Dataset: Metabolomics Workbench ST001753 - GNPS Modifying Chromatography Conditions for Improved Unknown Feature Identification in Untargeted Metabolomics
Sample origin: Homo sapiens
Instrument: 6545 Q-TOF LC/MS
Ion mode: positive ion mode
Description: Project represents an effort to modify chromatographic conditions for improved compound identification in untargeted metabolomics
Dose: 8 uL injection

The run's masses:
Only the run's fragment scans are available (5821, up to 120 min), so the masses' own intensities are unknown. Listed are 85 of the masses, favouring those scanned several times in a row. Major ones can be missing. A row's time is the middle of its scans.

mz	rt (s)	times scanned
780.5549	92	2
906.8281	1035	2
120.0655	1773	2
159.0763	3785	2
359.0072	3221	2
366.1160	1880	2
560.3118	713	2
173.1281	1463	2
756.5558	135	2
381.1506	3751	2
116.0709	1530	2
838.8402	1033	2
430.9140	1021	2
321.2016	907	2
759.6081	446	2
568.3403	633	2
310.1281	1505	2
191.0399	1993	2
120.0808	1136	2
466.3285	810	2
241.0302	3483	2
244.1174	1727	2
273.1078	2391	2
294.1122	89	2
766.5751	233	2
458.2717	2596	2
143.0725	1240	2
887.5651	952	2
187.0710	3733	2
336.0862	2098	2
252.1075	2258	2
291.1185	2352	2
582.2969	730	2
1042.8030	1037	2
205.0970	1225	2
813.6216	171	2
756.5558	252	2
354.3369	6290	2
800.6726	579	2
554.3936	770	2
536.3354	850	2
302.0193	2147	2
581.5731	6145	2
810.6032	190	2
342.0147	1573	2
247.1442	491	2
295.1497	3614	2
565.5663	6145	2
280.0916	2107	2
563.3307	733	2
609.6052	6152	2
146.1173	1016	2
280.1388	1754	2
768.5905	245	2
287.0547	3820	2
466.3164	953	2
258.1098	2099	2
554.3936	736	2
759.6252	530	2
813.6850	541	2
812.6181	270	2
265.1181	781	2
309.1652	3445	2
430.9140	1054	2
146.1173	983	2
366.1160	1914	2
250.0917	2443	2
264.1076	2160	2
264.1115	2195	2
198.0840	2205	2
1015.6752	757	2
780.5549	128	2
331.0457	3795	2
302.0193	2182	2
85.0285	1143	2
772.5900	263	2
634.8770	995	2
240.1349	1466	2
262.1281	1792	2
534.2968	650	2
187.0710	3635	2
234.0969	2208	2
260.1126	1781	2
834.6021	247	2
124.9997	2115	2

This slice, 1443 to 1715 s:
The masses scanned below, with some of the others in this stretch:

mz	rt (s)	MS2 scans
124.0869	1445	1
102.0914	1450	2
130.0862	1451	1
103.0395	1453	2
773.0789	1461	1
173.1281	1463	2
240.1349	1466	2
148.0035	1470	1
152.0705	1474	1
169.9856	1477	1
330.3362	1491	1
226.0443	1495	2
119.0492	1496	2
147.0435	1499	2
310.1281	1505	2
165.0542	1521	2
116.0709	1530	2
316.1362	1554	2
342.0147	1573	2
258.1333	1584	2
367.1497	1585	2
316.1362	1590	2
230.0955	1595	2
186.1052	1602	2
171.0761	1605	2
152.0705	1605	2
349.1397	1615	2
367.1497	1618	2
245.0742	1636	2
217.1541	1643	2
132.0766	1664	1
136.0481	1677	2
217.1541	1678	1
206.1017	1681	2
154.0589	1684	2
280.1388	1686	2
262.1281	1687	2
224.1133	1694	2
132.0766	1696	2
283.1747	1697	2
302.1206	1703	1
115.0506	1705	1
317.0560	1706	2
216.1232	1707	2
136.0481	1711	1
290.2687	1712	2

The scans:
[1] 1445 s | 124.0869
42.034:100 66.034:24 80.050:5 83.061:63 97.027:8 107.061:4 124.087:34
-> Ion formula C6H10N3+; adduct and structure open. (p = 0.98).
Assigned peaks:
42.034 C2H4N+ loss of C4H6N2
66.034 C4H4N+ loss of C2H6N2
80.050 C5H6N+ loss of CH4N2
83.061 C4H7N2+ loss of C2H3N
107.061 C6H7N2+ loss of NH3
124.087 C6H10N3+ precursor

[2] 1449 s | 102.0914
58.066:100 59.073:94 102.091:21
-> Ion formula C5H12NO+; adduct and structure open. (p = 0.97). Likely class: Organonitrogen compounds.
Assigned peaks:
58.066 C3H8N+ loss of C2H4O
102.091 C5H12NO+ precursor

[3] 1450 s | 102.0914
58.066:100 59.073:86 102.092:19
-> Ion formula C5H12NO+; adduct and structure open. (p = 1.00).
Ranked candidates for C5H12NO [M]+:
0.14 Glycine betaine aldehyde, C[N+](C)(C)CC=O
0.05 1,1,2-trimethylaziridin-1-ium-2-ol, CC1(O)C[N+]1(C)C
0.81 other
Assigned peaks:
58.066 C3H8N+ loss of C2H4O
102.092 C5H12NO+ precursor

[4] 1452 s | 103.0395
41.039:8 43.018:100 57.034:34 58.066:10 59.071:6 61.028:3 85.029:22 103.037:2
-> Ion formula C4H7O3+; adduct and structure open. (p = 1.00).
Assigned peaks:
41.039 C3H5+ loss of CH2O3
43.018 C2H3O+ loss of C2H4O2
57.034 C3H5O+ loss of CH2O2
85.029 C4H5O2+ loss of H2O

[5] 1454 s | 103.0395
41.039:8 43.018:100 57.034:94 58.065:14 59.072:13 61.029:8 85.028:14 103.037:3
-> Ion formula C4H7O3+; adduct and structure open. (p = 1.00).
Assigned peaks:
41.039 C3H5+ loss of CH2O3
43.018 C2H3O+ loss of C2H4O2
57.034 C3H5O+ loss of CH2O2
61.029 C2H5O2+ loss of C2H2O
85.028 C4H5O2+ loss of H2O

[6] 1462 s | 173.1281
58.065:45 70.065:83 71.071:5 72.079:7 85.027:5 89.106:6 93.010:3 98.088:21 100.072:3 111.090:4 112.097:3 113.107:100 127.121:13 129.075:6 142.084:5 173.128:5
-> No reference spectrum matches. Tentative formulas, best first: C8H17N2O2+ 0.53. Top candidate: [M+H]+ of C8H16N2O2. Assuming C8H17N2O2+: peaks explained: 113.107 C6H13N2+, 85.027 C4H5O2+, 70.065 C4H8N+, 58.065 C3H8N+. Losses from the precursor: CH2O2 to 127.121, C2H4O2 to 113.107.

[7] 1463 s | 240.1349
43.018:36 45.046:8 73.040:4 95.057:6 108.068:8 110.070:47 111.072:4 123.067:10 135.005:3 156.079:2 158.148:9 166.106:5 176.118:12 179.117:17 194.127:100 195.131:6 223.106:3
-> C11H18N3O3+; most likely C11H17N3O3 as [M+H]+. No structure assigned. (p = 0.96). Likely class: Carboxylic acids and derivatives.
Assigned peaks:
43.018 C2H3O+
73.040 C2H5N2O+
110.070 C5H8N3+
123.067 C7H9NO+•
176.118 C10H14N3+ loss of CH2O2 + H2O
179.117 C10H15N2O+ loss of CH3NO2
194.127 C10H16N3O+ loss of CH2O2

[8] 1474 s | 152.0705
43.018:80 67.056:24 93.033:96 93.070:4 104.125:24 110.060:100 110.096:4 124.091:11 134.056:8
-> [M+H]+ of C8H9NO2, probably Acetaminophen, CC(=O)Nc1ccc(O)cc1. (p = 0.87).
Ranked candidates for C8H9NO2 [M+H]+:
0.87 Acetaminophen, CC(=O)Nc1ccc(O)cc1
0.13 other
Assigned peaks:
43.018 C2H3O+
93.033 C6H5O+ loss of C2H5NO
93.070 C7H9+ loss of CHNO2
110.060 C6H8NO+ loss of C2H2O

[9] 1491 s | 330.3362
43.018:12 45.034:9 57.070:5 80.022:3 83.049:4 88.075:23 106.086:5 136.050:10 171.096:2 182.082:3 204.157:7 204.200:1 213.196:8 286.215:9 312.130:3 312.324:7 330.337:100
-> Ion formula C20H44NO2+; adduct and structure open. (p = 0.93).
Assigned peaks:
43.018 C2H3O+
45.034 C2H5O+
57.070 C4H9+
83.049 C5H7O+
88.075 C4H10NO+
106.086 C4H12NO2+
312.324 C20H42NO+ loss of H2O
330.337 C20H44NO2+ precursor

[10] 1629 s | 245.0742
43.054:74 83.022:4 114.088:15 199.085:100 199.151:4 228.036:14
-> Formula only (level 4): C13H12N2OS, [M+H]+.
Assigned peaks:
43.054 C3H7+
199.085 C12H11N2O+ loss of CH2S

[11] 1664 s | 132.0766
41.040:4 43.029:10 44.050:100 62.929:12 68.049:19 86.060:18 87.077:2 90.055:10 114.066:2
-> C4H10N3O2+; most likely C4H9N3O2 as [M+H]+. No structure assigned. (p = 0.97). Likely class: Carboxylic acids and derivatives.
Ranked candidates for C4H9N3O2 [M+H]+:
0.38 Creatine, CN(CC(=O)O)C(=N)N
0.62 other
Assigned peaks:
44.050 C2H6N+ loss of C2H4N2O2
90.055 C3H8NO2+ loss of CH2N2

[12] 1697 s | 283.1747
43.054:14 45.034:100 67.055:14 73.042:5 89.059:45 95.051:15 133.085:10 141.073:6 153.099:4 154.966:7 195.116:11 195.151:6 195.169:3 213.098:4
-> [M+H]+ of C12H26O7; best candidate, uncertain: Hexaethylene glycol, OCCOCCOCCOCCOCCOCCO. (p = 0.65). Likely class: Organooxygen compounds.
Ranked candidates for C12H26O7 [M+H]+:
0.65 Hexaethylene glycol, OCCOCCOCCOCCOCCOCCO
0.35 other
Assigned peaks:
43.054 C3H7+
45.034 C2H5O+
67.055 C5H7+
89.059 C4H9O2+
133.085 C6H13O3+
213.098 C7H17O7+ loss of C5H10

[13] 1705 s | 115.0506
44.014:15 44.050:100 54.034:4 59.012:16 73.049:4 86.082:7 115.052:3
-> Best ion formula, uncertain: C4H7N2O2+. (p = 0.72).
Ranked candidates for C4H6N2O2 [M+H]+:
0.11 Dioxy-creatinine, CN1CC(O)=NC1=O
0.89 other
Assigned peaks:
44.014 CH2NO+ loss of C3H5NO
44.050 C2H6N+ loss of C2HNO2
54.034 C3H4N+ loss of CH3NO2
59.012 C2H3O2+ loss of C2H4N2

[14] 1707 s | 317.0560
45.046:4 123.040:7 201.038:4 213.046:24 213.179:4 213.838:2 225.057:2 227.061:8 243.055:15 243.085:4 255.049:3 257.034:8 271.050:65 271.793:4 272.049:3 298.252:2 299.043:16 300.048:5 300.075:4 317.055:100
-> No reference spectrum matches. Tentative formulas, best first: C10H13N4O6S+ 0.24. Losses from the precursor: CH2O2 to 271.050, C2H4O2 to 257.034, C2H2O3 to 243.055.

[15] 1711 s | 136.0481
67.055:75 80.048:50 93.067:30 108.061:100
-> Best ion formula, uncertain: C4H7N3NaO+. Some main peaks are unassigned, so the spectrum may be mixed.

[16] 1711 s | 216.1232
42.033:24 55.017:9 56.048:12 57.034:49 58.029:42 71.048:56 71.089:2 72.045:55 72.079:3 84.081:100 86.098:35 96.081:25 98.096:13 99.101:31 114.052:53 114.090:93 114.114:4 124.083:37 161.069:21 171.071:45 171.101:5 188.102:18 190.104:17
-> Best ion formula, uncertain: C10H18NO4+.

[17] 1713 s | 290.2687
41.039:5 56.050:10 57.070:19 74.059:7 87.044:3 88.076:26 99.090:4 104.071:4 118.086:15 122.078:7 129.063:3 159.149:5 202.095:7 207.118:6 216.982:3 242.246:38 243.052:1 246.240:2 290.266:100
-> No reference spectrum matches. No confident formula. By mass alone: 118.086 C5H12NO2+, 104.071 C4H10NO2+, 88.076 C4H10NO+, 87.044 C4H7O2+, 57.070 C4H9+, 56.050 C3H6N+, 41.039 C3H5+.

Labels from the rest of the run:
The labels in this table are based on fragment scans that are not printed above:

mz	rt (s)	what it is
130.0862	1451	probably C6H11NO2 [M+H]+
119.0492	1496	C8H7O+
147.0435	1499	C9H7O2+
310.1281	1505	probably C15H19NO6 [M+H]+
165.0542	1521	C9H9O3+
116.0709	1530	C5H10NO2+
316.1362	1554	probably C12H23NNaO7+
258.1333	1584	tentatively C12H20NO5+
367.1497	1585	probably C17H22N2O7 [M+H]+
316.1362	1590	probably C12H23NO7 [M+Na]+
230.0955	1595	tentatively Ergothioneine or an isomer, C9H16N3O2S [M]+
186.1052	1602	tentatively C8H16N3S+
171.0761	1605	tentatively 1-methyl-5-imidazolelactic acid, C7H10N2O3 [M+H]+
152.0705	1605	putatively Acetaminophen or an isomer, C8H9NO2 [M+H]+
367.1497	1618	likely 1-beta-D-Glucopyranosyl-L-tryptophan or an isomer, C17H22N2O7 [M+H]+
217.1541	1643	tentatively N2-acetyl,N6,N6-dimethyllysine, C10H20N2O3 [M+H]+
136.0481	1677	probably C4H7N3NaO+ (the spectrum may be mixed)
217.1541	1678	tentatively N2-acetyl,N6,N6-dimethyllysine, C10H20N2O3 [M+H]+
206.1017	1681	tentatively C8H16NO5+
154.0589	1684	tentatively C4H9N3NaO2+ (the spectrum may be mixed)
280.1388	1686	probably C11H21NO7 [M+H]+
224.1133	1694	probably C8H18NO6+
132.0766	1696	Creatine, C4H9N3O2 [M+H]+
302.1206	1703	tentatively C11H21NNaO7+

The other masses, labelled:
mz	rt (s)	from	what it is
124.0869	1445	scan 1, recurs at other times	C6H10N3+ (perhaps background, or a peak's tail)
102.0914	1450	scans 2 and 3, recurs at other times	C5H12NO+ (perhaps background, or a peak's tail)
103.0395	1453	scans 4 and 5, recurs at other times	C4H7O3+ (perhaps background, or a peak's tail)
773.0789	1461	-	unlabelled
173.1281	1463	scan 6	unlabelled
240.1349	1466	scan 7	probably C11H17N3O3 [M+H]+
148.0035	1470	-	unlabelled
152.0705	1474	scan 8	likely Acetaminophen, C8H9NO2 [M+H]+
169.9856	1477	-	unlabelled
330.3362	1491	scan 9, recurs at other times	C20H44NO2+ (perhaps background, or a peak's tail)
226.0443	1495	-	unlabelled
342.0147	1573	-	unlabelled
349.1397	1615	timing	probably [M+H-H2O]+ of the molecule that gives 367.1497 (likely 1-beta-D-Glucopyranosyl-L-tryptophan or an isomer)
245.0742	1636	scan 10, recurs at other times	probably C13H12N2OS [M+H]+ (perhaps background, or a peak's tail)
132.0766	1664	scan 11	probably C4H9N3O2 [M+H]+
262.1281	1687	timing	probably [M+H-H2O]+ of the molecule that gives 280.1388 (C11H21NO7)
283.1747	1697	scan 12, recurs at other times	tentatively Hexaethylene glycol, C12H26O7 [M+H]+, usually a lab contaminant (perhaps background, or a peak's tail)
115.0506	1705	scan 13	tentatively C4H7N2O2+
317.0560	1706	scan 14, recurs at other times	unlabelled (perhaps background, or a peak's tail)
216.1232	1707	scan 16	tentatively C10H18NO4+
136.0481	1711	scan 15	tentatively C4H7N3NaO+ (the spectrum may be mixed)
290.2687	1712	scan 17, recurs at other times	unlabelled (perhaps background, or a peak's tail)

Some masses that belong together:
- At 1618 s, 2 masses probably come from one molecule, likely 1-beta-D-Glucopyranosyl-L-tryptophan or an isomer (C17H22N2O7): 367.1497 [M+H]+ and 349.1397 [M+H-H2O]+.
- At 1686 s, 2 masses probably come from one molecule, C11H21NO7: 280.1388 [M+H]+ and 262.1281 [M+H-H2O]+.